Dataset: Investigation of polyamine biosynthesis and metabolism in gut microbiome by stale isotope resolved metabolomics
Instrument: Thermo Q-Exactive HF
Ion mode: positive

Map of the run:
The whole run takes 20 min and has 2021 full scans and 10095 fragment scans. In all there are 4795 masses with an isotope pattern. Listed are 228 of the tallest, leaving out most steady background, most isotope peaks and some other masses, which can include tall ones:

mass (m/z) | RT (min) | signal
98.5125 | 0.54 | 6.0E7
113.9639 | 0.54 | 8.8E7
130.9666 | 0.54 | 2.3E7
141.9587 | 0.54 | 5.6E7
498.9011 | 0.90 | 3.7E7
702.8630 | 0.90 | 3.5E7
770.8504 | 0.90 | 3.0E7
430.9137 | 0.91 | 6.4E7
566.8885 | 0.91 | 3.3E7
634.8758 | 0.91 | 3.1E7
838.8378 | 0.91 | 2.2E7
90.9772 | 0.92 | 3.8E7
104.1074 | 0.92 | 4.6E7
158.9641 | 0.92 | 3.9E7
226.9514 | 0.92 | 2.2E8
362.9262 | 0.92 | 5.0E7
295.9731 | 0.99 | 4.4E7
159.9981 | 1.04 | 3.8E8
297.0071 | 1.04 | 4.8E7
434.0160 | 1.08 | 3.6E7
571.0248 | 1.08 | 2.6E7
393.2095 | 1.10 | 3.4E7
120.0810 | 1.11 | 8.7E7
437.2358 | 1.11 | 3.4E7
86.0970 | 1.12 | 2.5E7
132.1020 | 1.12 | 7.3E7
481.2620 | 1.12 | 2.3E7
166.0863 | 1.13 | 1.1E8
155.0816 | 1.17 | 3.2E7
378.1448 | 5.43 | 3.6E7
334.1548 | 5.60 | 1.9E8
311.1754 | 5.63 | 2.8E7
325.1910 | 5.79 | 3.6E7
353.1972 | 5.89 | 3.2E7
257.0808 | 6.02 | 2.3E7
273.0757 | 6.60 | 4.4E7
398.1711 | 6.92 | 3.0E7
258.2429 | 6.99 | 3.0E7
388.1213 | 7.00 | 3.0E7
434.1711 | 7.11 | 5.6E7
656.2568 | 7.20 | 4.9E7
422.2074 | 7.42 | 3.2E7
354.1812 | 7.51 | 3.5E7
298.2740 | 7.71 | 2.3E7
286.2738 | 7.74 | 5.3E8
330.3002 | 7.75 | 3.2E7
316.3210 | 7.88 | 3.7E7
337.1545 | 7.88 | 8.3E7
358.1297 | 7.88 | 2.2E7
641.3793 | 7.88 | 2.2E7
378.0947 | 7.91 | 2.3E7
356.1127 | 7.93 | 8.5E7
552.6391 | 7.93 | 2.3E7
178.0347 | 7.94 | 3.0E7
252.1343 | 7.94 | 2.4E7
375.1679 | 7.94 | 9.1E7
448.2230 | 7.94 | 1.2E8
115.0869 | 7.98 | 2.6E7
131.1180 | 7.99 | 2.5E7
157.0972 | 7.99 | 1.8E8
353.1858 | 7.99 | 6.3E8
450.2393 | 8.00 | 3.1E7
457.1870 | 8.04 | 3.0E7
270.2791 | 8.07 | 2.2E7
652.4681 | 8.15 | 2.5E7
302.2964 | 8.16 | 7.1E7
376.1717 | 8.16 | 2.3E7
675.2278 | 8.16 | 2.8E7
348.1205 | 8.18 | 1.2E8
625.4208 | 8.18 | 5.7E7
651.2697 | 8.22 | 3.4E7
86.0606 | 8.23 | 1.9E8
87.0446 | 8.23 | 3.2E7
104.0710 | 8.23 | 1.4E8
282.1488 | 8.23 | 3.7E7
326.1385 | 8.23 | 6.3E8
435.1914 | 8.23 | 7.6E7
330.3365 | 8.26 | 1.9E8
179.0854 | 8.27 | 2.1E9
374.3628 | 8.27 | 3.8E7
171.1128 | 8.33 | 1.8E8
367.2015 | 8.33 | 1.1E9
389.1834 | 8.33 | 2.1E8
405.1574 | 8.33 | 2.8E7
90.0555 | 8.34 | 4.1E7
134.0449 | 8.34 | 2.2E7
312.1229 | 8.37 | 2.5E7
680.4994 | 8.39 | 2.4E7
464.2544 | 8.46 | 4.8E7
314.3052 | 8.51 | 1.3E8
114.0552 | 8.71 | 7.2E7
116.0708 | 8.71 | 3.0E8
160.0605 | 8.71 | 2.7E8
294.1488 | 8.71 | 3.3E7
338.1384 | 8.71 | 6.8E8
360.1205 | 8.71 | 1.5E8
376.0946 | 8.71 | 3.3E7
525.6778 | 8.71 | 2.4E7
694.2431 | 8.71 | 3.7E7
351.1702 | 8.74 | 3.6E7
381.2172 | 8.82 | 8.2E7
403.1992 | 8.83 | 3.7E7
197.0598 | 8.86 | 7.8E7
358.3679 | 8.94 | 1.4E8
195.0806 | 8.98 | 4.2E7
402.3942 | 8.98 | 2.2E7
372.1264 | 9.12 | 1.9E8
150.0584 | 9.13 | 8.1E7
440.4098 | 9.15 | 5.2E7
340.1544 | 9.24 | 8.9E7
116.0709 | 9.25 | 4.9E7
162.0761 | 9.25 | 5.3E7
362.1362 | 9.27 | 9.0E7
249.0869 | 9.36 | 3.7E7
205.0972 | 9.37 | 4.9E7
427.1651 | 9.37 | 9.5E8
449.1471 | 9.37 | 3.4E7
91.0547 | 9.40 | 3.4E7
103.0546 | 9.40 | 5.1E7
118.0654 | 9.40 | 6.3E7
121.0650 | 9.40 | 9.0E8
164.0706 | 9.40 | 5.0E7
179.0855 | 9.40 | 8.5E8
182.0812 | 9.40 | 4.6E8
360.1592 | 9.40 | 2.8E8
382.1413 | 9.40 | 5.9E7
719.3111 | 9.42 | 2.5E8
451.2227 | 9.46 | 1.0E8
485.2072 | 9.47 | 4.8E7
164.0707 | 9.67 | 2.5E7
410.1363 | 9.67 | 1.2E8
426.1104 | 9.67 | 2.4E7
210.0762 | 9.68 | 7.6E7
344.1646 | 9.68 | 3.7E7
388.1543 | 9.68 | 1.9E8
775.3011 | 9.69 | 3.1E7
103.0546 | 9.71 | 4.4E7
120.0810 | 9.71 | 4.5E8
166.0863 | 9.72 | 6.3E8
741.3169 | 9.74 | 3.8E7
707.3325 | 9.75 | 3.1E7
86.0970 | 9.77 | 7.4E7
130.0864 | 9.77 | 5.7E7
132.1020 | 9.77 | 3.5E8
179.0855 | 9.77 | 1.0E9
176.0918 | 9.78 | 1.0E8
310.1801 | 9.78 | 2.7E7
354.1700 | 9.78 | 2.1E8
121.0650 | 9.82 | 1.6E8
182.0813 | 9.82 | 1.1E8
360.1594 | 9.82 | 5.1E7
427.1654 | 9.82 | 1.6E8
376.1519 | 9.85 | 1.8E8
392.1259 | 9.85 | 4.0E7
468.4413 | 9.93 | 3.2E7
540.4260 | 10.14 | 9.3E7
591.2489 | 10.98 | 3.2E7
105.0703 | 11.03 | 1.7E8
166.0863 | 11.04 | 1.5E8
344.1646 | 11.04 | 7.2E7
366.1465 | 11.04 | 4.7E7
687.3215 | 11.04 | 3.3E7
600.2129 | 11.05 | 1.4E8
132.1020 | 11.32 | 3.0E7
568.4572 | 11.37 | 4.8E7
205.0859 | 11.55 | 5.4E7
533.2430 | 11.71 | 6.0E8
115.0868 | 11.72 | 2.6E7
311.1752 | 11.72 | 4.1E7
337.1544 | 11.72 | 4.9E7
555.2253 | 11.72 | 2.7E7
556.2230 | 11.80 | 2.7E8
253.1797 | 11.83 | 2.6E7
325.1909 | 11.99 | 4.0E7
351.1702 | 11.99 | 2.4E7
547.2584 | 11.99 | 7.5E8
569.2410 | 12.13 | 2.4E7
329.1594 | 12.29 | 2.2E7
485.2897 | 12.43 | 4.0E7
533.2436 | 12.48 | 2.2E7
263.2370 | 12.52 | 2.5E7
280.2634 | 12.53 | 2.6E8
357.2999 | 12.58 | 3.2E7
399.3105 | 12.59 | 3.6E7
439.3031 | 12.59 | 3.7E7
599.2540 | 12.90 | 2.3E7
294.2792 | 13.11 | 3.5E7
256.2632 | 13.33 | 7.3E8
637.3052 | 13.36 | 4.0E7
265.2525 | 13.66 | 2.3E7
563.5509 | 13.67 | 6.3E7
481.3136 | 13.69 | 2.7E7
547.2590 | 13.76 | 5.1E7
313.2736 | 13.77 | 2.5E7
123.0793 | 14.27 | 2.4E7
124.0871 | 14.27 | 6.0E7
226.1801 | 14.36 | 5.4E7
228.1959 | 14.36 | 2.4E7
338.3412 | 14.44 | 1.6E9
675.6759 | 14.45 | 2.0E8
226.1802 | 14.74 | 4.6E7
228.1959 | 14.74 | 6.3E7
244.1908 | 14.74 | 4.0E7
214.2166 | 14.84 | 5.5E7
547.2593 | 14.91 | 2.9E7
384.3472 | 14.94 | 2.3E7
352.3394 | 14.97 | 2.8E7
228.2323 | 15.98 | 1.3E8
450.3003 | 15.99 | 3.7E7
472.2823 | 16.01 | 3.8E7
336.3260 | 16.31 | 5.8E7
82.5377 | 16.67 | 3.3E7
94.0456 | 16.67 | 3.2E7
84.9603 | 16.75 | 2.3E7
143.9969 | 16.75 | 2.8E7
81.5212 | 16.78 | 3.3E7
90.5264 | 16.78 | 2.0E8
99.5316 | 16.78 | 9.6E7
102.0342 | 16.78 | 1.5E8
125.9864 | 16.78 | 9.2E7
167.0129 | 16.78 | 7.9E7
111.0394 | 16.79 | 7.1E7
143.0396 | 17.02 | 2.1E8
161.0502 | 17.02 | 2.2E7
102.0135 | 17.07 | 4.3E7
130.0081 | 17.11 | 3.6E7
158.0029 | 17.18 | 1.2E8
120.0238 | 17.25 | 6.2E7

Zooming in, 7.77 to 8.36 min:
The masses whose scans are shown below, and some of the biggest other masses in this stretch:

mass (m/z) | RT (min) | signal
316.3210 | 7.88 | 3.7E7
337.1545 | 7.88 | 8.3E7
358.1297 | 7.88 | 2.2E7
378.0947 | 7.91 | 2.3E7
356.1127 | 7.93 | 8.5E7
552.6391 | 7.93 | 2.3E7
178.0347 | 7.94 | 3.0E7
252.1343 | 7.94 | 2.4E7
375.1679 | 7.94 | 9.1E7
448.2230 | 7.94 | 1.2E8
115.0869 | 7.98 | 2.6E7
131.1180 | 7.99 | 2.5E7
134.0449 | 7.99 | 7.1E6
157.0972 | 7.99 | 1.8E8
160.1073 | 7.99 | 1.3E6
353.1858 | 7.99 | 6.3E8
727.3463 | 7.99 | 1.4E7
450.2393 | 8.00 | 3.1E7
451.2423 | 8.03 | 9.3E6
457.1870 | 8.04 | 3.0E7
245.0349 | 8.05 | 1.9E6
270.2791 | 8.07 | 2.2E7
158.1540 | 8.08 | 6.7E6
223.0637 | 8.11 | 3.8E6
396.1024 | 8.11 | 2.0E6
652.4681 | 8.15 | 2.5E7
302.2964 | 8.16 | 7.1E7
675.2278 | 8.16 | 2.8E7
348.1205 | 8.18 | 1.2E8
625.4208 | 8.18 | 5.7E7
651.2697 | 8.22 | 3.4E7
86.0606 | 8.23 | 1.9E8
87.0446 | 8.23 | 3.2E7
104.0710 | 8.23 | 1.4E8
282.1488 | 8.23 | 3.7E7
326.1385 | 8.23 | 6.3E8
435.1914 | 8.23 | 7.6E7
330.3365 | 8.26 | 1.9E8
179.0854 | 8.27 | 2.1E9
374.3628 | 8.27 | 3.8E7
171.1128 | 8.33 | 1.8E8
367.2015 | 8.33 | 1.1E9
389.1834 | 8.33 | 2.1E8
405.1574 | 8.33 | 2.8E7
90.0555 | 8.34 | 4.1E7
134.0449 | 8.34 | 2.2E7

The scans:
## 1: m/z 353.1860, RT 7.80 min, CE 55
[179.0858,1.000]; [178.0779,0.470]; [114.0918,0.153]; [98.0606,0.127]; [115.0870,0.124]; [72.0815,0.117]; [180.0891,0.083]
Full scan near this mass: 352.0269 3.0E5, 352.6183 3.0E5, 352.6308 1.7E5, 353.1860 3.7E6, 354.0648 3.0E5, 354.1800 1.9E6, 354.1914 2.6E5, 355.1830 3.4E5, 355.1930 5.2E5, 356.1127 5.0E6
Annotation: C21H25N2O3+; most likely C21H24N2O3 as [M+H]+. No structure assigned. (p = 0.97).
Ranked candidates for C21H24N2O3 [M+H]+: CC(=O)NCCCCNC(=O)OCC1c2ccccc2-c2ccccc21 (in silico): 0.22; other: 0.78
Annotated peaks: 72.0815 C4H10N+; 98.0606 C5H8NO+; 114.0918 C6H12NO+; 115.0870 C5H11N2O+; 178.0779 C14H10+•; 179.0858 C14H11+

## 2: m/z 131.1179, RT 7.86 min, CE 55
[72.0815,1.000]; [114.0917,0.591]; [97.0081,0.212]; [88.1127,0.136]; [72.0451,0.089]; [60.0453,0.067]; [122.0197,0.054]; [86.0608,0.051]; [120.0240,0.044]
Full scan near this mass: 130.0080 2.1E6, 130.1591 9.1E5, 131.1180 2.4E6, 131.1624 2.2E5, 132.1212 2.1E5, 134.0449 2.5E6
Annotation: C6H15N2O+; most likely C6H14N2O as [M+H]+. No structure assigned. (p = 1.00). Class: Carboximidic acids and derivatives.
Ranked candidates for C6H14N2O [M+H]+: N-acetylputrescine, CC(=O)NCCCCN: 0.22; other: 0.78
Annotated peaks: 60.0453 C2H6NO+ loss of C4H9N; 72.0451 C3H6NO+ loss of C3H9N; 72.0815 C4H10N+ loss of C2H5NO; 86.0608 C4H8NO+ loss of C2H7N; 88.1127 C5H14N+ loss of HNCO; 114.0917 C6H12NO+ loss of NH3

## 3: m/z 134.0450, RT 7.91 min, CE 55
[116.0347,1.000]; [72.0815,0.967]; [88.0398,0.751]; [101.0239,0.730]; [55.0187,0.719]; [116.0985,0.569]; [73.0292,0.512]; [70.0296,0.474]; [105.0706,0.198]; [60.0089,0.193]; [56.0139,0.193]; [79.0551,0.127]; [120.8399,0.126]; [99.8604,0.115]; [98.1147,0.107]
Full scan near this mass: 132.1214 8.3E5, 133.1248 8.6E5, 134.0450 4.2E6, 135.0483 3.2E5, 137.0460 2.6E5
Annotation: C4H8NO4+; most likely C4H7NO4 as [M+H]+. No structure assigned. (p = 0.98).
Ranked candidates for C4H7NO4 [M+H]+: 4-(hydroxyamino)-4-oxobutanoic acid, O=C(O)CCC(=O)NO: 0.44; N,4-dihydroxy-2-oxobutanamide, O=C(CCO)C(=O)NO: 0.05; N,4-dihydroxy-3-oxobutanamide, O=C(CO)CC(=O)NO: 0.05; N-hydroperoxy-4-oxobutanamide, O=CCCC(=O)NOO: 0.05; 3-(hydroxyamino)-2-methyl-3-oxopropanoic acid, CC(C(=O)O)C(=O)NO: 0.04; other: 0.37
Annotated peaks: 55.0187 C3H3O+ loss of CH5NO3; 56.0139 C2H2NO+ loss of C2H6O3; 60.0089 CH2NO2+ loss of C3H6O2; 70.0296 C3H4NO+ loss of CH2O2 + H2O; 73.0292 C3H5O2+ loss of CH3NO2; 88.0398 C3H6NO2+ loss of CH2O2; 116.0347 C4H6NO3+ loss of H2O

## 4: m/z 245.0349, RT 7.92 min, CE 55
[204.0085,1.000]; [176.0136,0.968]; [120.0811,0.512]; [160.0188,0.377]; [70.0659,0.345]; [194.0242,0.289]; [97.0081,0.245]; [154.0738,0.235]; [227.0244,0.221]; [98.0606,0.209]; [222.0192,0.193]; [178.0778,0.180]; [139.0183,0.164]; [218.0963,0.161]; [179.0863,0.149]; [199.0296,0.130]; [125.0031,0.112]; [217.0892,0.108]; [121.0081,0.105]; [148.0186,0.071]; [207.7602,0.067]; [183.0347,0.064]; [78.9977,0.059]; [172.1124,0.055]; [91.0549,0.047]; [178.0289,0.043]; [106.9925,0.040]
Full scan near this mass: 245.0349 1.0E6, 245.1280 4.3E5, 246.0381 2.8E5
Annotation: Precursor loses H2O to 227.0244, CH2O2 to 199.0296. Fragments with one fitting formula: 98.0606 C5H8NO+, 70.0659 C4H8N+. Commonly read as 70.0659 (proline immonium), though other structures fit.

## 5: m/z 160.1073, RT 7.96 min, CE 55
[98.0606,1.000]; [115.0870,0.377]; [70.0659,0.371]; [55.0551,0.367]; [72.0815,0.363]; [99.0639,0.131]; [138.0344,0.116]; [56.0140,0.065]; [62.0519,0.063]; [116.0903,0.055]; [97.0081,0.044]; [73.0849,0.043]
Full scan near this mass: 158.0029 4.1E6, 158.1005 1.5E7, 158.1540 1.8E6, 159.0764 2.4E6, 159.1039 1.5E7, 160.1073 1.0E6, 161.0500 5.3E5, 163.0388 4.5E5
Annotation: Ion formula probably C6H14N3O2+. (p = 0.70).
Annotated peaks: 55.0551 C4H7+; 56.0140 C2H2NO+; 70.0659 C4H8N+ loss of C2H6N2O2; 72.0815 C4H10N+ loss of C2H4N2O2; 98.0606 C5H8NO+ loss of CH6N2O; 115.0870 C5H11N2O+ loss of CH3NO

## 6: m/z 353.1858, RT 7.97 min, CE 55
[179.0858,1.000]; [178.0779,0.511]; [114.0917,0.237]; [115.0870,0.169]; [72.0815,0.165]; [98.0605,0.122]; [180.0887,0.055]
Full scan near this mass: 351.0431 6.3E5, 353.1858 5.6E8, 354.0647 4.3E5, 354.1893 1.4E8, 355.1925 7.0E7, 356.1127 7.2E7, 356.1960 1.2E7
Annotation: C21H25N2O3+; most likely C21H24N2O3 as [M+H]+. No structure assigned. (p = 0.97).
Ranked candidates for C21H24N2O3 [M+H]+: CC(=O)NCCCCNC(=O)OCC1c2ccccc2-c2ccccc21 (in silico): 0.22; other: 0.78
Annotated peaks: 72.0815 C4H10N+; 98.0605 C5H8NO+; 114.0917 C6H12NO+; 115.0870 C5H11N2O+; 178.0779 C14H10+•; 179.0858 C14H11+

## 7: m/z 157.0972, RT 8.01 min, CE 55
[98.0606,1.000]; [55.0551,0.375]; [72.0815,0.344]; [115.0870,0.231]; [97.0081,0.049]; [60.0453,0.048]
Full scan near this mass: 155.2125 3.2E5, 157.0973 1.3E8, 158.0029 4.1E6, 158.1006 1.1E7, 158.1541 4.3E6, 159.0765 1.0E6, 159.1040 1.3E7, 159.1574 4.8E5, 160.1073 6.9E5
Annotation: C7H13N2O2+; most likely C7H12N2O2 as [M+H]+. No structure assigned. (p = 0.80).
Annotated peaks: 55.0551 C4H7+; 60.0453 C2H6NO+ loss of C5H7NO; 72.0815 C4H10N+ loss of C3H3NO2; 98.0606 C5H8NO+ loss of C2H5NO; 115.0870 C5H11N2O+ loss of C2H2O

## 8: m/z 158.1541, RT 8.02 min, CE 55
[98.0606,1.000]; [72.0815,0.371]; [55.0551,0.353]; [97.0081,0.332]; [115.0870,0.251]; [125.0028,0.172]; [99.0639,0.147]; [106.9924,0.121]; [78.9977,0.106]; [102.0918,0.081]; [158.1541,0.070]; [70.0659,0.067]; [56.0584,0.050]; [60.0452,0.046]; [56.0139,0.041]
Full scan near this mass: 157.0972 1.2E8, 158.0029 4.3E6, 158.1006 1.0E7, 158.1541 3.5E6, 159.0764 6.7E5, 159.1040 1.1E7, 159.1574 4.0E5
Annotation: C9H20NO+; most likely C9H19NO as [M+H]+. No structure assigned. Much of the strong signal is not assigned to this ion. The spectrum may be mixed.

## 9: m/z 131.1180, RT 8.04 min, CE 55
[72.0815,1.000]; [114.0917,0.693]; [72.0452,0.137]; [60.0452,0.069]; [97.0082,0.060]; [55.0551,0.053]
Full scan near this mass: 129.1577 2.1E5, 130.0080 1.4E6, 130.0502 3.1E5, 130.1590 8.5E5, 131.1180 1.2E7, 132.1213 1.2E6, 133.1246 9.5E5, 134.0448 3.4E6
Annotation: [M+H]+, C6H14N2O, CC(=O)NCCCCN, N-acetylputrescine [level 2].
Annotated peaks: 55.0551 C4H7+ loss of C2H8N2O; 60.0452 C2H6NO+ loss of C4H9N; 72.0452 C3H6NO+ loss of C3H9N; 72.0815 C4H10N+ (*CCCCN); 114.0917 C6H12NO+ loss of NH3

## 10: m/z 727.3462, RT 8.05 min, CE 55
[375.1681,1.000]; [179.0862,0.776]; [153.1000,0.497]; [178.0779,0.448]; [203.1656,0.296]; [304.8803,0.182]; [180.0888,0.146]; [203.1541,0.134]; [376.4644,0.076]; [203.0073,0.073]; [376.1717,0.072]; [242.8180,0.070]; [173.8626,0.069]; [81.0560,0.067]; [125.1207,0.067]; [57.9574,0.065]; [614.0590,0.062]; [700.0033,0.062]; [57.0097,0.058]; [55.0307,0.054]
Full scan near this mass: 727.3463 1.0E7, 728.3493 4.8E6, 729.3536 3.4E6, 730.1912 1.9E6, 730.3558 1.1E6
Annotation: This mass peaks at the same time as that of scan 1, and together they fit one molecule, C21H24N2O3, as [M+H]+ there and [2M+Na]+ here. That would make the ion C42H48N4NaO6+.
Annotated peaks: 153.1000 C6H14N2NaO+; 178.0779 C14H10+•; 179.0862 C14H11+; 203.0073 C7H4N2NaO4+; 203.1656 C11H23O3+; 375.1681 C18H23N4O5+

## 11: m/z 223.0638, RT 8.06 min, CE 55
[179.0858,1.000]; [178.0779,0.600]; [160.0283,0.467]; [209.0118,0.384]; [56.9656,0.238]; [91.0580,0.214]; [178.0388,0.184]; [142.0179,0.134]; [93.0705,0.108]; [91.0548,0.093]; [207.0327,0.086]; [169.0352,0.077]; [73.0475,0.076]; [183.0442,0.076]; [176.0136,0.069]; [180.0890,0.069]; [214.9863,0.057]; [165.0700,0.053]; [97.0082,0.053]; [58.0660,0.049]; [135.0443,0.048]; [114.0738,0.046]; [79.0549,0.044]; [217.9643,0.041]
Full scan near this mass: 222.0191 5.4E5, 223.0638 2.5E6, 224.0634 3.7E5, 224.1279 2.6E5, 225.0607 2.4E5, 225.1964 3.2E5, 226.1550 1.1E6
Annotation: Fragments with one fitting formula: 93.0705 C7H9+, 91.0548 C7H7+.

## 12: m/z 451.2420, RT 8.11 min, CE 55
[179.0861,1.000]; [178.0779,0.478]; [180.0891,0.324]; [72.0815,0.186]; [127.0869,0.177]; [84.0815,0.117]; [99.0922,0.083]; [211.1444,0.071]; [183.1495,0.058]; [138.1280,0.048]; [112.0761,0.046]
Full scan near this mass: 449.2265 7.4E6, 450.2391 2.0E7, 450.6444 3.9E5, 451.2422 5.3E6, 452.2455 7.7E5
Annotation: Fragments with one fitting formula: 127.0869 C6H11N2O+, 99.0922 C5H11N2+, 84.0815 C5H10N+, 72.0815 C4H10N+.

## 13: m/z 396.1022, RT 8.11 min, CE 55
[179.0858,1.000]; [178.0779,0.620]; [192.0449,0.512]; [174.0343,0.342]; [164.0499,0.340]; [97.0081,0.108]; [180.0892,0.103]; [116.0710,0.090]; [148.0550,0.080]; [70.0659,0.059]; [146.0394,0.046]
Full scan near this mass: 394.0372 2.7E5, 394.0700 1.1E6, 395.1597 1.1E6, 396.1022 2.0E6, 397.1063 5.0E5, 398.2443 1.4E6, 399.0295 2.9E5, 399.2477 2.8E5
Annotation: Fragments with one fitting formula: 116.0710 C5H10NO2+, 70.0659 C4H8N+.

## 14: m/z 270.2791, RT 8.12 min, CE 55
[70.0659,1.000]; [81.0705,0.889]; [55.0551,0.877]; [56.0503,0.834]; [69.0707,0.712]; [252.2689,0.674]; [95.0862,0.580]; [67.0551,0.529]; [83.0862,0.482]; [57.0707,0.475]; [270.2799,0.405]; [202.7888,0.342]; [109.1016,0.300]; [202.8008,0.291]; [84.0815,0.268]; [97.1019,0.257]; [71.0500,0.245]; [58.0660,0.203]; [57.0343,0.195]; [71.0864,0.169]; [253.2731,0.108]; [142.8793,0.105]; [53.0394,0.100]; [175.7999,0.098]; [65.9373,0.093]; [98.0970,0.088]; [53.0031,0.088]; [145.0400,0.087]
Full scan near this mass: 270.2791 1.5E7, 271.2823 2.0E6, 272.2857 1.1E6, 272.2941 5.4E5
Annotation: C17H36NO+; most likely C17H35NO as [M+H]+. No structure assigned. (p = 0.74).
Annotated peaks: 53.0394 C4H5+; 55.0551 C4H7+; 56.0503 C3H6N+; 57.0343 C3H5O+; 57.0707 C4H9+; 58.0660 C3H8N+; 67.0551 C5H7+; 69.0707 C5H9+; 70.0659 C4H8N+; 71.0500 C4H7O+; 71.0864 C5H11+; 81.0705 C6H9+; 83.0862 C6H11+; 84.0815 C5H10N+; 95.0862 C7H11+; 97.1019 C7H13+; 98.0970 C6H12N+; 109.1016 C8H13+; 252.2689 C17H34N+ loss of H2O; 270.2799 precursor

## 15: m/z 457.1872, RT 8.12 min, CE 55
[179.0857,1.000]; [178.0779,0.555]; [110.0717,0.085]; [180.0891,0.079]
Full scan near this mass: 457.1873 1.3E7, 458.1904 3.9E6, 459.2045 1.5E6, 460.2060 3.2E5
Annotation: Ion formula probably C26H25N4O4+. (p = 0.66).
Annotated peaks: 110.0717 C5H8N3+; 178.0779 C14H10+•; 179.0857 C14H11+

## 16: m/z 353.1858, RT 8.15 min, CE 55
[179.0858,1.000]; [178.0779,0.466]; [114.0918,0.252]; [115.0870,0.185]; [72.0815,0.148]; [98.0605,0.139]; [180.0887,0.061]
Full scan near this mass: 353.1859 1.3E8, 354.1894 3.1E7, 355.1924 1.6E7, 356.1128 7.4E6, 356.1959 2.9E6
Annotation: C21H25N2O3+; most likely C21H24N2O3 as [M+H]+. No structure assigned. (p = 0.97).
Ranked candidates for C21H24N2O3 [M+H]+: CC(=O)NCCCCNC(=O)OCC1c2ccccc2-c2ccccc21 (in silico): 0.22; other: 0.78
Annotated peaks: 72.0815 C4H10N+; 98.0605 C5H8NO+; 114.0918 C6H12NO+; 115.0870 C5H11N2O+; 178.0779 C14H10+•; 179.0858 C14H11+

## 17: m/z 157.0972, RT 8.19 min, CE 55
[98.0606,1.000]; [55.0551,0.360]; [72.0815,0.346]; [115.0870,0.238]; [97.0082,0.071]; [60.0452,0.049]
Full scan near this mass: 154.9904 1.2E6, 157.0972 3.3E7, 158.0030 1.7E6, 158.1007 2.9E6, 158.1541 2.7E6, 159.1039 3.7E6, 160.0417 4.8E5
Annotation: Ion formula C7H13N2O2+; adduct and structure open. (p = 1.00).
Annotated peaks: 55.0551 C4H7+; 60.0452 C2H6NO+ loss of C5H7NO; 72.0815 C4H10N+ loss of C3H3NO2; 98.0606 C5H8NO+ loss of C2H5NO; 115.0870 C5H11N2O+ loss of C2H2O

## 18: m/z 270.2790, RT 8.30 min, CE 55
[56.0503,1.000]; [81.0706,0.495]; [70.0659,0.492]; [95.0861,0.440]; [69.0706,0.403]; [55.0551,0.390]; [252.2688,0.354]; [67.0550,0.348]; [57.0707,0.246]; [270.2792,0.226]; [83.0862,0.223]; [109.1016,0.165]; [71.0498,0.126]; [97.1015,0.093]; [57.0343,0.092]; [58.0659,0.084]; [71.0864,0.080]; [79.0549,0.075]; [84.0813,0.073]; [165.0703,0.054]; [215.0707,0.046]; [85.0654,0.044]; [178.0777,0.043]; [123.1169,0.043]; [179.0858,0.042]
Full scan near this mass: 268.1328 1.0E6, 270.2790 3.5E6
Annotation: Ion formula C17H36NO+; adduct and structure open. (p = 0.99).
Ranked candidates for C17H35NO [M+H]+: 1-deoxymethyl-3-dehydrosphinganine, CCCCCCCCCCCCCCCC(=O)CN: 0.12; other: 0.88
Annotated peaks: 55.0551 C4H7+; 56.0503 C3H6N+; 57.0343 C3H5O+; 57.0707 C4H9+; 58.0659 C3H8N+; 67.0550 C5H7+; 69.0706 C5H9+; 70.0659 C4H8N+; 71.0498 C4H7O+; 71.0864 C5H11+; 79.0549 C6H7+; 81.0706 C6H9+; 83.0862 C6H11+; 84.0813 C5H10N+; 85.0654 C5H9O+; 95.0861 C7H11+; 97.1015 C7H13+; 109.1016 C8H13+; 123.1169 C9H15+; 252.2688 C17H34N+ loss of H2O; 270.2792 precursor

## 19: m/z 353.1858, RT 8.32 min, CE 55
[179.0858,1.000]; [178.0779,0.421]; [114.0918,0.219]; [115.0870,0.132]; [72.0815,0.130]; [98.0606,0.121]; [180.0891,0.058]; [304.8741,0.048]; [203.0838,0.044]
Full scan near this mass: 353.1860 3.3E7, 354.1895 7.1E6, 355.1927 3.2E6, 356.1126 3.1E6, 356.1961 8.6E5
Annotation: C21H25N2O3+; most likely C21H24N2O3 as [M+H]+. No structure assigned. (p = 0.96).
Ranked candidates for C21H24N2O3 [M+H]+: CC(=O)NCCCCNC(=O)OCC1c2ccccc2-c2ccccc21 (in silico): 0.22; other: 0.78
Annotated peaks: 72.0815 C4H10N+; 98.0606 C5H8NO+; 114.0918 C6H12NO+; 115.0870 C5H11N2O+; 178.0779 C14H10+•; 179.0858 C14H11+

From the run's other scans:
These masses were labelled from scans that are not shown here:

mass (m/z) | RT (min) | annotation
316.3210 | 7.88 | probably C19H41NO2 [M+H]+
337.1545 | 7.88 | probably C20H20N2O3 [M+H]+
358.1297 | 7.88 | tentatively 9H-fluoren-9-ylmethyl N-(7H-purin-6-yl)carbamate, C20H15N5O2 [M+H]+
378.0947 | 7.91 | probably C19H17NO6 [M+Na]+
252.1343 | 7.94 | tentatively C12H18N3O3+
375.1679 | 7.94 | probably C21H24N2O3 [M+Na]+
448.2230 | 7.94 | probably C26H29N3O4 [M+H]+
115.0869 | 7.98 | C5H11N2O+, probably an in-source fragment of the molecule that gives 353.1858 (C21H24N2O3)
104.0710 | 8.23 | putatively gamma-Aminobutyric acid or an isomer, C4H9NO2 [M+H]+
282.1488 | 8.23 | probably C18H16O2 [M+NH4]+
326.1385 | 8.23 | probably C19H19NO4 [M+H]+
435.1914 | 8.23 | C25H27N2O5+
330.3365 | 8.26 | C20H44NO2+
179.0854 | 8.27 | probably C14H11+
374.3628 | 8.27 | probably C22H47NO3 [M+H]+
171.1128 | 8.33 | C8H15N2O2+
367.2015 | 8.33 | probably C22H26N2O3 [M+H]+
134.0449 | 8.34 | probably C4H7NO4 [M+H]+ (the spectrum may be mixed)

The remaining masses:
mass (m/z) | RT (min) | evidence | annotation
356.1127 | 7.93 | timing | probably [M+H]+ of the molecule that gives 378.0947 (C19H17NO6)
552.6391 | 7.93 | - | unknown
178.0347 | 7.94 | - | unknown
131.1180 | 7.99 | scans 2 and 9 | putatively N-acetylputrescine, C6H14N2O [M+H]+
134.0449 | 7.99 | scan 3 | probably C4H7NO4 [M+H]+
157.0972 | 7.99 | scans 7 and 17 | probably C7H12N2O2 [M+H]+
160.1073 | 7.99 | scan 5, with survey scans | probably an isotope peak of 159.1040, and not the ion that its scan alone suggests
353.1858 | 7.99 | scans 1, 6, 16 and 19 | probably C21H24N2O3 [M+H]+
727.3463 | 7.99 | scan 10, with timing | probably [2M+Na]+ of the molecule that gives 353.1858 (C21H24N2O3)
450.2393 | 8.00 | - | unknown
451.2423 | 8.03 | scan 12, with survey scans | probably an isotope peak of 450.2393
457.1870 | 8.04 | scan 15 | tentatively C26H25N4O4+
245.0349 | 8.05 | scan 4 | unknown
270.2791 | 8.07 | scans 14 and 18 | probably C17H35NO [M+H]+
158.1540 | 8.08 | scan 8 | probably C9H19NO [M+H]+ (the spectrum may be mixed)
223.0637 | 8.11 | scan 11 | unknown
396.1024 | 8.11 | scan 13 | unknown
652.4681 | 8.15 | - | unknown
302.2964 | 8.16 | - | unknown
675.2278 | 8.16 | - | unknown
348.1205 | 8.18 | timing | probably [M+Na]+ of the molecule that gives 326.1385 (C19H19NO4)
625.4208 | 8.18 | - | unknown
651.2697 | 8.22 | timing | probably [2M+H]+ of the molecule that gives 326.1385 (C19H19NO4)
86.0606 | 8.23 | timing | probably [M+H-H2O]+ of the molecule that gives 104.0710 (putatively gamma-Aminobutyric acid or an isomer)
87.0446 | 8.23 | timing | probably [M+H-NH3]+ of the molecule that gives 104.0710 (putatively gamma-Aminobutyric acid or an isomer)
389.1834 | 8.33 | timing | probably [M+Na]+ of the molecule that gives 367.2015 (C22H26N2O3)
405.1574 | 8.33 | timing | probably [M+K]+ of the molecule that gives 367.2015 (C22H26N2O3)
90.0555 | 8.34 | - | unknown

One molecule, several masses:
- At 7.91 min, 2 masses probably come from one molecule, C19H17NO6: 378.0947 [M+Na]+ and 356.1127 [M+H]+.
- At 7.99 min, 3 masses probably come from one molecule, C21H24N2O3: 353.1858 [M+H]+, 727.3463 [2M+Na]+ and 115.0869 fragment.
- At 8.23 min, 3 masses probably come from one molecule, putatively gamma-Aminobutyric acid or an isomer (C4H9NO2): 104.0710 [M+H]+, 86.0606 [M+H-H2O]+ and 87.0446 [M+H-NH3]+.
- At 8.23 min, 3 masses probably come from one molecule, C19H19NO4: 326.1385 [M+H]+, 348.1205 [M+Na]+ and 651.2697 [2M+H]+.
- At 8.33 min, 3 masses probably come from one molecule, C22H26N2O3: 367.2015 [M+H]+, 389.1834 [M+Na]+ and 405.1574 [M+K]+.